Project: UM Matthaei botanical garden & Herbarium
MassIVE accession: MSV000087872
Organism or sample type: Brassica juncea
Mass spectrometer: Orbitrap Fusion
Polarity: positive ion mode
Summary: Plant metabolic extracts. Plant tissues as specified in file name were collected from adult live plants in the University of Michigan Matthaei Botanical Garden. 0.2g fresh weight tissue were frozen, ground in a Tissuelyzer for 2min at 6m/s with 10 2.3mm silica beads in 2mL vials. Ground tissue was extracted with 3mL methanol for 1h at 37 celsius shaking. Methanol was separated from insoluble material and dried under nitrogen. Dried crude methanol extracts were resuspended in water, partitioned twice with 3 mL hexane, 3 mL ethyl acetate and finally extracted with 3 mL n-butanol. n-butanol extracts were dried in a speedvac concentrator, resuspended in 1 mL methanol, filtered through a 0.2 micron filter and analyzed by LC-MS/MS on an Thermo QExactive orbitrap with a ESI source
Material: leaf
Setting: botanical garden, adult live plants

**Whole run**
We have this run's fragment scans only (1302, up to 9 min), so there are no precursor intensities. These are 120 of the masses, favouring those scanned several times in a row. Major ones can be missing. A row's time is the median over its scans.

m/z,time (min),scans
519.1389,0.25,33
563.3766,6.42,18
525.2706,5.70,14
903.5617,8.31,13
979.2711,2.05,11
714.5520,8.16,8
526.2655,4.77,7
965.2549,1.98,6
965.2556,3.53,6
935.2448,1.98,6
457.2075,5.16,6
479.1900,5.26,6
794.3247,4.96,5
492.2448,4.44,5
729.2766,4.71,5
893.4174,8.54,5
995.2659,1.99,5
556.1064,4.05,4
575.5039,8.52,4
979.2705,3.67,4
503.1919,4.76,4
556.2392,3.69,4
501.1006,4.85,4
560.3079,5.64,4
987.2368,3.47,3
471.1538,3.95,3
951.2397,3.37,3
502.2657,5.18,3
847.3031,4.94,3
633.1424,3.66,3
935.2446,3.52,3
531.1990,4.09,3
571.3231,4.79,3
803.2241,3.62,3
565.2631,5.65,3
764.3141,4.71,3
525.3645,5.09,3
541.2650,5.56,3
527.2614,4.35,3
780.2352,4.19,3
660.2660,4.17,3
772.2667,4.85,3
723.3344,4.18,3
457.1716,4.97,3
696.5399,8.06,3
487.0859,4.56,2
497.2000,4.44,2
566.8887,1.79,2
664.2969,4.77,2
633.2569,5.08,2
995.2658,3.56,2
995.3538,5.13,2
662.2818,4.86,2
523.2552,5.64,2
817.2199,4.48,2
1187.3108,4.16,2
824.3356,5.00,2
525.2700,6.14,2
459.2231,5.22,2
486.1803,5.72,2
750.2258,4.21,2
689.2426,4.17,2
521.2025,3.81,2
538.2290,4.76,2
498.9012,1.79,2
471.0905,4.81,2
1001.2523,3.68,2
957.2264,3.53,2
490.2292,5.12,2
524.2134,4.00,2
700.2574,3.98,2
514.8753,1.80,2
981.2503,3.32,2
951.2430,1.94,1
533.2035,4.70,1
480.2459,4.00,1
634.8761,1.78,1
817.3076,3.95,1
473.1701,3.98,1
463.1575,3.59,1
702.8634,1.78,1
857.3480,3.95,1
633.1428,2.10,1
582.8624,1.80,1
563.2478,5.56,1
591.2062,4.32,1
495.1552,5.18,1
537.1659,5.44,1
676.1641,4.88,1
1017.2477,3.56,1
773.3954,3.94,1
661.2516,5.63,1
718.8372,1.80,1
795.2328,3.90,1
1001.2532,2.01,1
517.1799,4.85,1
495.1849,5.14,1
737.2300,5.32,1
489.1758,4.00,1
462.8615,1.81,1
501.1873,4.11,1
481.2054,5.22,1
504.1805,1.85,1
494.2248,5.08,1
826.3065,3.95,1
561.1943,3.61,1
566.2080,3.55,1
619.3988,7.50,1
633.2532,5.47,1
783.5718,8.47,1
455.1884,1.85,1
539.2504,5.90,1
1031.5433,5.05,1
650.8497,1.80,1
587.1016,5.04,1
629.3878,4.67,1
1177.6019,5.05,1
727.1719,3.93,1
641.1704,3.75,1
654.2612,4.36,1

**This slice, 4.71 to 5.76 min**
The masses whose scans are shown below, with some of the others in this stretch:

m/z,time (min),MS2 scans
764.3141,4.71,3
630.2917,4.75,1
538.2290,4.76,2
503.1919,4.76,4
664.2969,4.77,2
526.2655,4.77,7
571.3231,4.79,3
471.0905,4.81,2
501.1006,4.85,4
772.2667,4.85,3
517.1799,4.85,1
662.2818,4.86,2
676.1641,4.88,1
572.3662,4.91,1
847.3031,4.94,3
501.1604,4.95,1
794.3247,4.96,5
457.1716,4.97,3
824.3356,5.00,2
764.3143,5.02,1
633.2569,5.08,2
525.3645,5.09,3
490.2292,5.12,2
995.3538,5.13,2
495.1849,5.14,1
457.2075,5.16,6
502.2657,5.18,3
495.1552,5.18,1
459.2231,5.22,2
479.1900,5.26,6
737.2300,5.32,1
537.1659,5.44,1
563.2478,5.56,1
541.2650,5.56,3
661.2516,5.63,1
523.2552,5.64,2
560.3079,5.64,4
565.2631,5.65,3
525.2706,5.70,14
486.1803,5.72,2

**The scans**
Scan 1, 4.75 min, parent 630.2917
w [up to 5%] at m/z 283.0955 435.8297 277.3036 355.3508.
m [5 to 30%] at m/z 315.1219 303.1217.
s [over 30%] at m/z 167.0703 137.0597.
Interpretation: Ion formula probably C33H44NO11+. Confidence 0.73.
Assigned peaks: 315.1219 C18H19O5+; 303.1217 C17H19O5+; 167.0703 C9H11O3+; 137.0597 C8H9O2+

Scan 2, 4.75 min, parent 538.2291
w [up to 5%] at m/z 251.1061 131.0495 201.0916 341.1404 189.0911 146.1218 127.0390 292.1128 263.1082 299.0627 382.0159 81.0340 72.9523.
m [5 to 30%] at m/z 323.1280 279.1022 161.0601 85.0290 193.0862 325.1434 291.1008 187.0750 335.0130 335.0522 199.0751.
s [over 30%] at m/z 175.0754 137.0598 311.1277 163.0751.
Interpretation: Tentatively COc1cc(C2Oc3c(OC)cc(C=CCO)cc3C2COC2OC(CO)C(O)C(O)C2O)ccc1O or a related isomer (C26H32O11, [M+NH4]+). Confidence 0.52. Class: 2-arylbenzofuran flavonoids.
Assigned peaks: 325.1434 C20H21O4+; 311.1277 C19H19O4+; 291.1008 C19H15O3+; 279.1022 C18H15O3+; 251.1061 C17H15O2+; 199.0751 C13H11O2+; 193.0862 C11H13O3+; 187.0750 C12H11O2+; 175.0754 C11H11O2+; 163.0751 C10H11O2+; 161.0601 C10H9O2+; 137.0598 C8H9O2+; 131.0495 C9H7O+; 85.0290 C4H5O2+

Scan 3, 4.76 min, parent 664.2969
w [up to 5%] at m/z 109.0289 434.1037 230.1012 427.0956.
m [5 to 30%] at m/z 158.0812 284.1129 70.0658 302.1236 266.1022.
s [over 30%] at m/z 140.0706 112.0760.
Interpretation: Ion formula probably C34H42N5O9+. Another ion of the same compound would help confirm this. Confidence 0.55.
Assigned peaks: 284.1129 C13H18NO6+; 266.1022 C13H16NO5+; 158.0812 C7H12NO3+; 140.0706 C7H10NO2+; 112.0760 C6H10NO+; 109.0289 C6H5O2+; 70.0658 C4H8N+

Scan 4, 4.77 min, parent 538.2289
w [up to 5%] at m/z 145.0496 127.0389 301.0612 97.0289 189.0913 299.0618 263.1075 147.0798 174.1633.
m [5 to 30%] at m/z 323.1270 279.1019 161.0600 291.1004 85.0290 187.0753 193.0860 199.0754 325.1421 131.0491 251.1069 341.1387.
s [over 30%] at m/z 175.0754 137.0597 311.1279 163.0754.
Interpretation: Tentatively COc1cc(C2Oc3c(OC)cc(C=CCO)cc3C2COC2OC(CO)C(O)C(O)C2O)ccc1O or a related isomer (C26H32O11, [M+NH4]+). Confidence 0.52. Class: 2-arylbenzofuran flavonoids.
Assigned peaks: 341.1387 C20H21O5+ (C6H15NO6 lost); 325.1421 C20H21O4+; 311.1279 C19H19O4+; 291.1004 C19H15O3+; 279.1019 C18H15O3+; 251.1069 C17H15O2+; 199.0754 C13H11O2+; 193.0860 C11H13O3+; 187.0753 C12H11O2+; 175.0754 C11H11O2+; 163.0754 C10H11O2+; 161.0600 C10H9O2+; 145.0496 C6H9O4+; 137.0597 C8H9O2+; 131.0491 C9H7O+; 85.0290 C4H5O2+

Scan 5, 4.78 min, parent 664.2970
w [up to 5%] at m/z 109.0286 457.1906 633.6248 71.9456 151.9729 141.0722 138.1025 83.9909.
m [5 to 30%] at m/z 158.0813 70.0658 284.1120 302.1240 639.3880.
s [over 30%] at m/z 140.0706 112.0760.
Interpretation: Ion formula probably C34H42N5O9+. Another ion of the same compound would help confirm this. Confidence 0.59.
Assigned peaks: 158.0813 C7H12NO3+; 140.0706 C7H10NO2+; 112.0760 C6H10NO+; 109.0286 C6H5O2+; 70.0658 C4H8N+

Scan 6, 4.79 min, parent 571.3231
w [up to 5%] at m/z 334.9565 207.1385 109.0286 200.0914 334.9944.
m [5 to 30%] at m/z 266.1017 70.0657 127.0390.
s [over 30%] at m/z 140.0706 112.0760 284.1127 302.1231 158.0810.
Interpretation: Ion formula probably C28H47N2O10+. Confidence 0.69.
Assigned peaks: 302.1231 C13H20NO7+; 284.1127 C13H18NO6+; 266.1017 C13H16NO5+; 158.0810 C7H12NO3+; 140.0706 C7H10NO2+; 127.0390 C6H7O3+; 112.0760 C6H10NO+; 70.0657 C4H8N+

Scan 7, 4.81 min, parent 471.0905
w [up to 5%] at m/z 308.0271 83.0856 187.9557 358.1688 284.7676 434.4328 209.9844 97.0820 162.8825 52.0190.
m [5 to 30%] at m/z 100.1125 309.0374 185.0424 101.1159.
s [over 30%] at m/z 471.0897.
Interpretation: Ion formula C21H20NaO11+; adduct and structure open.

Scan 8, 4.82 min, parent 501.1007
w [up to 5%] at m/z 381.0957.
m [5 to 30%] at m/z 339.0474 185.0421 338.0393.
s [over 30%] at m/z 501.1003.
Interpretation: Tentatively Isorhamnetin-3-O-glucoside, COc1cc(-c2oc3cc(O)cc(O)c3c(=O)c2OC2OC(CO)C(O)C(O)C2O)ccc1O or a related isomer (C22H22O12, [M+Na]+). Confidence 0.65. Class: Flavonoids.
Assigned peaks: 501.1003 C22H22NaO12+ (precursor); 339.0474 C16H12NaO7+ (C6H10O5 lost); 338.0393 C16H11NaO7+•; 185.0421 C6H10NaO5+

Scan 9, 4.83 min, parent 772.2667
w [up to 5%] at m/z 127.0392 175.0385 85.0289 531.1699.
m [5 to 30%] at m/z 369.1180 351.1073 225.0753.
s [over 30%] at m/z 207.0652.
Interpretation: Ion C34H46NO19+, likely [M+NH4]+ of C34H42O19; structure open. Confidence 0.97. Class: Cinnamic acids and derivatives.
Structure candidates for C34H42O19 [M+NH4]+, most likely first: 3',6-Disinapoylsucrose, COc1cc(C=CC(=O)OCC2OC(OC3(CO)OC(CO)C(O)C3OC(=O)C=Cc3cc(OC)c(O)c(OC)c3)C(O)C(O)C2O)cc(OC)c1O, p=0.07; Sibiricose A4, COc1cc(C=CC(=O)OC2C(CO)OC(OC3(CO)OC(CO)C(O)C3OC(=O)C=Cc3cc(OC)c(O)c(OC)c3)C(O)C2O)cc(OC)c1O, p=0.06; COc1cc(C=CC(=O)OCC2OC(CO)(OC3OC(CO)C(O)C(OC(=O)C=Cc4cc(OC)c(O)c(OC)c4)C3O)C(O)C2O)cc(OC)c1O, p=0.05; 1,2-Disinapoylgentiobiose, COc1cc(C=CC(=O)OC2OC(COC3OC(CO)C(O)C(O)C3O)C(O)C(O)C2OC(=O)C=Cc2cc(OC)c(O)c(OC)c2)cc(OC)c1O, p=0.04; COc1cc(C=CC(=O)OC2C(OC3(CO)OC(CO)C(O)C3OC(=O)C=Cc3cc(OC)c(O)c(OC)c3)OC(CO)C(O)C2O)cc(OC)c1O, p=0.04; other, p=0.74
Assigned peaks: 369.1180 C17H21O9+; 351.1073 C17H19O8+; 225.0753 C11H13O5+; 207.0652 C11H11O4+

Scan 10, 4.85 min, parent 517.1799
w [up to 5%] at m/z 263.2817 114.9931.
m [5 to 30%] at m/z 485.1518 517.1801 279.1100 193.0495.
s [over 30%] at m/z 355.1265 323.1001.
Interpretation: Ion formula probably C30H27O8+. What was isolated is the M+2 isotope of that ion.

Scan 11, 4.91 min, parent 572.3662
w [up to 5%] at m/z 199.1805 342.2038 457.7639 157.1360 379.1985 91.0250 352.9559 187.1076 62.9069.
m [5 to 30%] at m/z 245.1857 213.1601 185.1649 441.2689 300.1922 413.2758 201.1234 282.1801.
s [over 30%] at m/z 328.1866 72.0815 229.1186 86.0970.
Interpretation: Tentatively CCC(C)C(N)C(=O)NC(C(=O)NC(CC(=O)O)C(=O)NC(C(=O)NC(C(=O)O)C(C)CC)C(C)CC)C(C)C or a related isomer (C27H49N5O8, [M+H]+). Confidence 0.50. Class: Carboxylic acids and derivatives.
Assigned peaks: 441.2689 C21H37N4O6+ (C6H13NO2 lost); 413.2758 C20H37N4O5+ (C7H13NO3 lost); 342.2038 C16H28N3O5+; 328.1866 C15H26N3O5+; 300.1922 C14H26N3O4+; 282.1801 C14H24N3O3+; 245.1857 C12H25N2O3+; 229.1186 C10H17N2O4+; 213.1601 C11H21N2O2+; 201.1234 C9H17N2O3+; 199.1805 C11H23N2O+; 185.1649 C10H21N2O+; 86.0970 C5H12N+; 72.0815 C4H10N+

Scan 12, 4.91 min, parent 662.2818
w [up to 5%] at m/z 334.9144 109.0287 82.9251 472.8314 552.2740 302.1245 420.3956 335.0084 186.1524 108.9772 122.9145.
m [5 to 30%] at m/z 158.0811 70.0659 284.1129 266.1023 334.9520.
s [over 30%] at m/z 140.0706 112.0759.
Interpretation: By mass alone: 112.0759 C6H10NO+, 70.0659 C4H8N+.

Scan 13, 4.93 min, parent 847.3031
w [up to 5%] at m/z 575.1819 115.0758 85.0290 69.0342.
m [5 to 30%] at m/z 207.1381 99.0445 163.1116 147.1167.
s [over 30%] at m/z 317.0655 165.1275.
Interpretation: By mass alone: 147.1167 C11H15+, 99.0445 C5H7O2+.

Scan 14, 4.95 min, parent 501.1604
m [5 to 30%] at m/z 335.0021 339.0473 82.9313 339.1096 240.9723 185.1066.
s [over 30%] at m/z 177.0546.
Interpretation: Ion formula probably C22H29O13+. Confidence 0.61.
Assigned peaks: 177.0546 C10H9O3+

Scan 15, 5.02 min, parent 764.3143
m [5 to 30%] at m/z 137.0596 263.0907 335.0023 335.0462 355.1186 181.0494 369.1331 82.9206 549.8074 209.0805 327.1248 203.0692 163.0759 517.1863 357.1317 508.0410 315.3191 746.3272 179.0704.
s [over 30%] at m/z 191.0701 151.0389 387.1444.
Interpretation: Tentatively COc1cc(C2OC(c3cc(OC)c(OC(CO)C(O)c4ccc(OC5OC(CO)C(O)C(O)C5O)c(OC)c4)c(OC)c3)C3COCC23)ccc1O or a related isomer (C37H46O16, [M+NH4]+). Confidence 0.52. Class: Lignan glycosides.
Assigned peaks: 387.1444 C21H23O7+; 369.1331 C21H21O6+; 355.1186 C20H19O6+; 335.0462 C8H15O14+; 263.0907 C14H15O5+; 209.0805 C11H13O4+; 191.0701 C11H11O3+; 181.0494 C9H9O4+; 179.0704 C10H11O3+; 163.0759 C10H11O2+; 151.0389 C8H7O3+; 137.0596 C8H9O2+

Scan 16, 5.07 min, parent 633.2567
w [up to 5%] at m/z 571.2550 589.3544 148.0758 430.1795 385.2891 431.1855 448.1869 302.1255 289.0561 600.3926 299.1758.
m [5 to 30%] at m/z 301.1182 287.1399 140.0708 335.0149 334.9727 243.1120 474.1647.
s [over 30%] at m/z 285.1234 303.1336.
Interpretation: Ion C33H37N4O9+, likely [M+H]+ of C33H36N4O9; structure open. Confidence 0.76. Class: Tetrapyrroles and derivatives.
Assigned peaks: 571.2550 C32H35N4O6+ (CH2O3 lost); 474.1647 C26H24N3O6+ (C7H13NO3 lost); 335.0149 C13H7N2O9+; 303.1336 C16H19N2O4+; 301.1182 C16H17N2O4+; 287.1399 C16H19N2O3+; 285.1234 C16H17N2O3+; 243.1120 C14H15N2O2+; 140.0708 C7H10NO2+

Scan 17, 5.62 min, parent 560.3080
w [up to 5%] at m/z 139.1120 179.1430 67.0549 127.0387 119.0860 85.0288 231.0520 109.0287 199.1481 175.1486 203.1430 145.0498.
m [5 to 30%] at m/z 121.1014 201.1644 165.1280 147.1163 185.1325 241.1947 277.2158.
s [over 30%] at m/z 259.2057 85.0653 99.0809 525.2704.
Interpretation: Ion formula probably C27H46NO11+. Confidence 0.51.
Assigned peaks: 525.2704 C27H41O10+ (H2O + NH3 lost); 277.2158 C18H29O2+; 259.2057 C18H27O+; 241.1947 C18H25+; 201.1644 C15H21+; 185.1325 C14H17+; 179.1430 C12H19O+; 165.1280 C11H17O+; 147.1163 C11H15+; 139.1120 C9H15O+; 127.0387 C6H7O3+; 121.1014 C9H13+; 99.0809 C6H11O+; 85.0653 C5H9O+; 67.0549 C5H7+

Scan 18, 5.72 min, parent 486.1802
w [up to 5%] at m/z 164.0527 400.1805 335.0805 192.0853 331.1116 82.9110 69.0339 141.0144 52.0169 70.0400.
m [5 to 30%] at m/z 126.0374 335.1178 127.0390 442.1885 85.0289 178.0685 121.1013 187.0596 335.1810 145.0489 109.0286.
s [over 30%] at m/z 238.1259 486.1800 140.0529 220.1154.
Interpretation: Candidate ion formulas, none certain: C22H32NO9S+ 0.24. By mass alone: 121.1013 C9H13+, 109.0286 C6H5O2+, 85.0289 C4H5O2+.

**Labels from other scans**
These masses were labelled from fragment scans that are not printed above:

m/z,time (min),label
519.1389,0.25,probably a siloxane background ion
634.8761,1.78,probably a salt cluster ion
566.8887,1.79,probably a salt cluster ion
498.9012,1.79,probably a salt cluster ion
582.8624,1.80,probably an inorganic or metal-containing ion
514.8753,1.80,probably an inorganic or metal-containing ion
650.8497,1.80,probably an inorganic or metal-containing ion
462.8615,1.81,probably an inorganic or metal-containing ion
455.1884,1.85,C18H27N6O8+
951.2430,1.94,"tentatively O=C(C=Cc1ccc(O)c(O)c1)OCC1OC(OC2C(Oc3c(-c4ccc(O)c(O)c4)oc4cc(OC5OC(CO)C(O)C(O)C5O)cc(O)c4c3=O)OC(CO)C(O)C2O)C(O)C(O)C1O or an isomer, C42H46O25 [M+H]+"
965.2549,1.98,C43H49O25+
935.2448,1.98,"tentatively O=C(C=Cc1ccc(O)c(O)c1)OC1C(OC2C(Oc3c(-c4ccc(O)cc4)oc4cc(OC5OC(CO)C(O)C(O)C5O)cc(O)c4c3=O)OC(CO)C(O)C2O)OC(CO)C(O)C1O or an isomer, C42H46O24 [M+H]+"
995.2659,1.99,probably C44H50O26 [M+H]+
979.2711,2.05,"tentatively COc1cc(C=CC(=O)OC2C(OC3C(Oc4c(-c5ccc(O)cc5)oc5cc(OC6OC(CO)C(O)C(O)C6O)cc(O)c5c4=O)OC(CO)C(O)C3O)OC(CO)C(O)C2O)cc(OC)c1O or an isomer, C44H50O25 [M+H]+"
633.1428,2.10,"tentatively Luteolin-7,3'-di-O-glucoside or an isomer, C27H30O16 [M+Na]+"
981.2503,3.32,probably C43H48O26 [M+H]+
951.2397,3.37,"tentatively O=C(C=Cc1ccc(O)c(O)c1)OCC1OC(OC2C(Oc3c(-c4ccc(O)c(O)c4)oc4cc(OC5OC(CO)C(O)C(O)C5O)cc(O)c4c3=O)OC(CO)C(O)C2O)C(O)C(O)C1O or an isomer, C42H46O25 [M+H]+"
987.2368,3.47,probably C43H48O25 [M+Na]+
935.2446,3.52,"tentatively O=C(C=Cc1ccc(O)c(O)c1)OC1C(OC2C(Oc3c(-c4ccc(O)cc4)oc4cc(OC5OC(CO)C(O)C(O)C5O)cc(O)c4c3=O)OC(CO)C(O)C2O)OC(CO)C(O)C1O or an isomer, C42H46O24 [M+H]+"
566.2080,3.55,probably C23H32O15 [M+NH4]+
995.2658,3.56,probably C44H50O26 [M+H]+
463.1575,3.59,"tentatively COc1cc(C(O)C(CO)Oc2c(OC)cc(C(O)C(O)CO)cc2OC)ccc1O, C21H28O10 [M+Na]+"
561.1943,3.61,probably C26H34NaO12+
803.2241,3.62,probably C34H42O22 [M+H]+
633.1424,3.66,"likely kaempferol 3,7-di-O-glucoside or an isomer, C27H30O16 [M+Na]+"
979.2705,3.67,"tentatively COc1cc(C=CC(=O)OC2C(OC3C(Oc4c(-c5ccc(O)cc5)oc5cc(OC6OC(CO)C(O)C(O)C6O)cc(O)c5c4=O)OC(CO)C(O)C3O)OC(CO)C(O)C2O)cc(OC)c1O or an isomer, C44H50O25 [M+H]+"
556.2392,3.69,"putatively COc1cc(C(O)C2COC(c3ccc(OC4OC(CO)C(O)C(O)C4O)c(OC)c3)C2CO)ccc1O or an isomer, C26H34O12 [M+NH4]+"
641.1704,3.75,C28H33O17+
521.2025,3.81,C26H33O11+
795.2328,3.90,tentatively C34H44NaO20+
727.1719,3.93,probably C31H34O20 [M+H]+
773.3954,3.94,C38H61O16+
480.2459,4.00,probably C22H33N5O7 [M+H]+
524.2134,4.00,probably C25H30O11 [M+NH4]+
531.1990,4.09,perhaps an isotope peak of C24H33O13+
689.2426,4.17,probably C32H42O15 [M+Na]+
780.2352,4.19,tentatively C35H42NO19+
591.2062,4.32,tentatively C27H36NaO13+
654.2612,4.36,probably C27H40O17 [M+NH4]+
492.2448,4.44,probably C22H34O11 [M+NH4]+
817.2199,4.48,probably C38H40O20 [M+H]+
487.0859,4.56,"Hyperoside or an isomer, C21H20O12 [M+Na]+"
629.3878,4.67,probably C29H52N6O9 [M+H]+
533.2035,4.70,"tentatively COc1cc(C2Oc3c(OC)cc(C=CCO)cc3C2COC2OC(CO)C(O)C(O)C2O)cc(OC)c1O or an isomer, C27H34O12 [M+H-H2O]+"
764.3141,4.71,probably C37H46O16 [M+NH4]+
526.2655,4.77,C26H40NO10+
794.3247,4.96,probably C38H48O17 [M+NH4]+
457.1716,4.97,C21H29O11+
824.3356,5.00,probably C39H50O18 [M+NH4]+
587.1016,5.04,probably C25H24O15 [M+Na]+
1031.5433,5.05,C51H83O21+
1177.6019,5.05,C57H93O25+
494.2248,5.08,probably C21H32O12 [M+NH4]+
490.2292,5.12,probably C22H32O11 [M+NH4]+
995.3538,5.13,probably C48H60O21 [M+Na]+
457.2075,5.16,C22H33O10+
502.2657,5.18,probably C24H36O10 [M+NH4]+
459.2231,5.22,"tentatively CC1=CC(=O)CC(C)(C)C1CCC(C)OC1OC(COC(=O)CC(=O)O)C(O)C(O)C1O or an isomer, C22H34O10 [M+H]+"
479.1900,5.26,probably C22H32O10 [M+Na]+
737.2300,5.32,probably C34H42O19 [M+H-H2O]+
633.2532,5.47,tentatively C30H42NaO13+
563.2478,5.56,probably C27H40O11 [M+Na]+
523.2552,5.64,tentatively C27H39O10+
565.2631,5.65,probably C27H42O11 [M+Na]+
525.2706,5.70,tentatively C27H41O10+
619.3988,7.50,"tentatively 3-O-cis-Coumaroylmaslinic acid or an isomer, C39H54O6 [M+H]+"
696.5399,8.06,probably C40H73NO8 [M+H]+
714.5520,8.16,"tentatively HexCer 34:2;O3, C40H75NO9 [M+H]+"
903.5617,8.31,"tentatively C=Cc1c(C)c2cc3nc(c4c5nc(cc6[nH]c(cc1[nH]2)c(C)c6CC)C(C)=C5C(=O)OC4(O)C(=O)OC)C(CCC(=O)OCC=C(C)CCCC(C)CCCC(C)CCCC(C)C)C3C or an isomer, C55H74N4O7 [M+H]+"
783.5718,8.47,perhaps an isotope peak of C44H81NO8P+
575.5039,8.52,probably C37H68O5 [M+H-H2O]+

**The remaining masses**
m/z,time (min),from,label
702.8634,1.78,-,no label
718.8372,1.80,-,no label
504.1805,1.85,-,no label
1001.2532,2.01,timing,probably [M+Na]+ of the molecule that gives 979.2711 (C44H50O25)
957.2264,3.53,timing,probably [M+Na]+ of the molecule that gives 935.2446 (C42H46O24)
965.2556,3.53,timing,probably [M+H]+ of the molecule that gives 987.2368 (C43H48O25)
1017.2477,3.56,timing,probably [M+Na]+ of the molecule that gives 995.2658 (C44H50O26)
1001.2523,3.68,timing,probably [M+Na]+ of the molecule that gives 979.2705 (C44H50O25)
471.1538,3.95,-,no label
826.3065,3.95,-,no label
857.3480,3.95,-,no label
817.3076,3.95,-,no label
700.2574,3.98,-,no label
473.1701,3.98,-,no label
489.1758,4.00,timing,probably [M+H-H2O]+ of the molecule that gives 524.2134 (C25H30O11)
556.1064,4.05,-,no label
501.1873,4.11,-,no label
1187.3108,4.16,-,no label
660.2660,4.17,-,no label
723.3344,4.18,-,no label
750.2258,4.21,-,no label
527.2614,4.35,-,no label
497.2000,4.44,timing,probably [M+Na]+ of the molecule that gives 492.2448 (C22H34O11)
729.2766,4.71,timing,probably [M+H-H2O]+ of the molecule that gives 764.3141 (C37H46O16)
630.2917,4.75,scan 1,tentatively C33H44NO11+
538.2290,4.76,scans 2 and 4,"tentatively COc1cc(C2Oc3c(OC)cc(C=CCO)cc3C2COC2OC(CO)C(O)C(O)C2O)ccc1O or an isomer, C26H32O11 [M+NH4]+"
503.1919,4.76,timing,probably [M+H-H2O]+ of the molecule that gives 538.2290 (C26H32O11)
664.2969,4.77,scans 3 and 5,tentatively C34H42N5O9+
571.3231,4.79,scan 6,tentatively C28H47N2O10+
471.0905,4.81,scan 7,probably C21H20NaO11+
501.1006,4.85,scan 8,"tentatively Isorhamnetin-3-O-glucoside or an isomer, C22H22O12 [M+Na]+"
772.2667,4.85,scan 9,probably C34H42O19 [M+NH4]+
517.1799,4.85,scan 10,perhaps an isotope peak of C30H27O8+
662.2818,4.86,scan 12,no label
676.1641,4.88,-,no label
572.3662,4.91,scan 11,"tentatively CCC(C)C(N)C(=O)NC(C(=O)NC(CC(=O)O)C(=O)NC(C(=O)NC(C(=O)O)C(C)CC)C(C)CC)C(C)C or an isomer, C27H49N5O8 [M+H]+"
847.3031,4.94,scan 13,no label
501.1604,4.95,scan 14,tentatively C22H29O13+
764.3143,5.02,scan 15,"tentatively COc1cc(C2OC(c3cc(OC)c(OC(CO)C(O)c4ccc(OC5OC(CO)C(O)C(O)C5O)c(OC)c4)c(OC)c3)C3COCC23)ccc1O or an isomer, C37H46O16 [M+NH4]+"
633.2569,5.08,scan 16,probably C33H36N4O9 [M+H]+
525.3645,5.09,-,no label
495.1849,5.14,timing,probably [M+Na]+ of the molecule that gives 490.2292 (C22H32O11)
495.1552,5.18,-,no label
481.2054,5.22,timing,probably [M+Na]+ of the molecule that gives 459.2231 (C22H34O10)
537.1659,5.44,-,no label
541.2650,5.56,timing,probably [M+H]+ of the molecule that gives 563.2478 (C27H40O11)
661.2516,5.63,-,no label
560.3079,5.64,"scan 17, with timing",probably [M+NH4]+ of the molecule that gives 565.2631 (C27H42O11)
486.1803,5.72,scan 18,no label
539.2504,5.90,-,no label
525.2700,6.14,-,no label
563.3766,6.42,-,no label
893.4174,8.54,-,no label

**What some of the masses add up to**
- At 2.05 min, 2 masses probably come from one molecule, tentatively COc1cc(C=CC(=O)OC2C(OC3C(Oc4c(-c5ccc(O)cc5)oc5cc(OC6OC(CO)C(O)C(O)C6O)cc(O)c5c4=O)OC(CO)C(O)C3O)OC(CO)C(O)C2O)cc(OC)c1O or an isomer (C44H50O25): 979.2711 [M+H]+ and 1001.2532 [M+Na]+.
- At 3.47 min, 2 masses probably come from one molecule, C43H48O25: 987.2368 [M+Na]+ and 965.2556 [M+H]+.
- At 3.52 min, 2 masses probably come from one molecule, tentatively O=C(C=Cc1ccc(O)c(O)c1)OC1C(OC2C(Oc3c(-c4ccc(O)cc4)oc4cc(OC5OC(CO)C(O)C(O)C5O)cc(O)c4c3=O)OC(CO)C(O)C2O)OC(CO)C(O)C1O or an isomer (C42H46O24): 935.2446 [M+H]+ and 957.2264 [M+Na]+.
- At 3.56 min, 2 masses probably come from one molecule, C44H50O26: 995.2658 [M+H]+ and 1017.2477 [M+Na]+.
- At 3.67 min, 2 masses probably come from one molecule, tentatively COc1cc(C=CC(=O)OC2C(OC3C(Oc4c(-c5ccc(O)cc5)oc5cc(OC6OC(CO)C(O)C(O)C6O)cc(O)c5c4=O)OC(CO)C(O)C3O)OC(CO)C(O)C2O)cc(OC)c1O or an isomer (C44H50O25): 979.2705 [M+H]+ and 1001.2523 [M+Na]+.
- At 4.00 min, 2 masses probably come from one molecule, C25H30O11: 524.2134 [M+NH4]+ and 489.1758 [M+H-H2O]+.
- At 4.44 min, 2 masses probably come from one molecule, C22H34O11: 492.2448 [M+NH4]+ and 497.2000 [M+Na]+.
- At 4.71 min, 2 masses probably come from one molecule, C37H46O16: 764.3141 [M+NH4]+ and 729.2766 [M+H-H2O]+.
- At 4.76 min, 2 masses probably come from one molecule, tentatively COc1cc(C2Oc3c(OC)cc(C=CCO)cc3C2COC2OC(CO)C(O)C(O)C2O)ccc1O or an isomer (C26H32O11): 538.2290 [M+NH4]+ and 503.1919 [M+H-H2O]+.
- At 5.12 min, 2 masses probably come from one molecule, C22H32O11: 490.2292 [M+NH4]+ and 495.1849 [M+Na]+.
- At 5.22 min, 2 masses probably come from one molecule, tentatively CC1=CC(=O)CC(C)(C)C1CCC(C)OC1OC(COC(=O)CC(=O)O)C(O)C(O)C1O or an isomer (C22H34O10): 459.2231 [M+H]+ and 481.2054 [M+Na]+.
- At 5.56 min, 2 masses probably come from one molecule, C27H40O11: 563.2478 [M+Na]+ and 541.2650 [M+H]+.
- At 5.65 min, 2 masses probably come from one molecule, C27H42O11: 565.2631 [M+Na]+ and 560.3079 [M+NH4]+.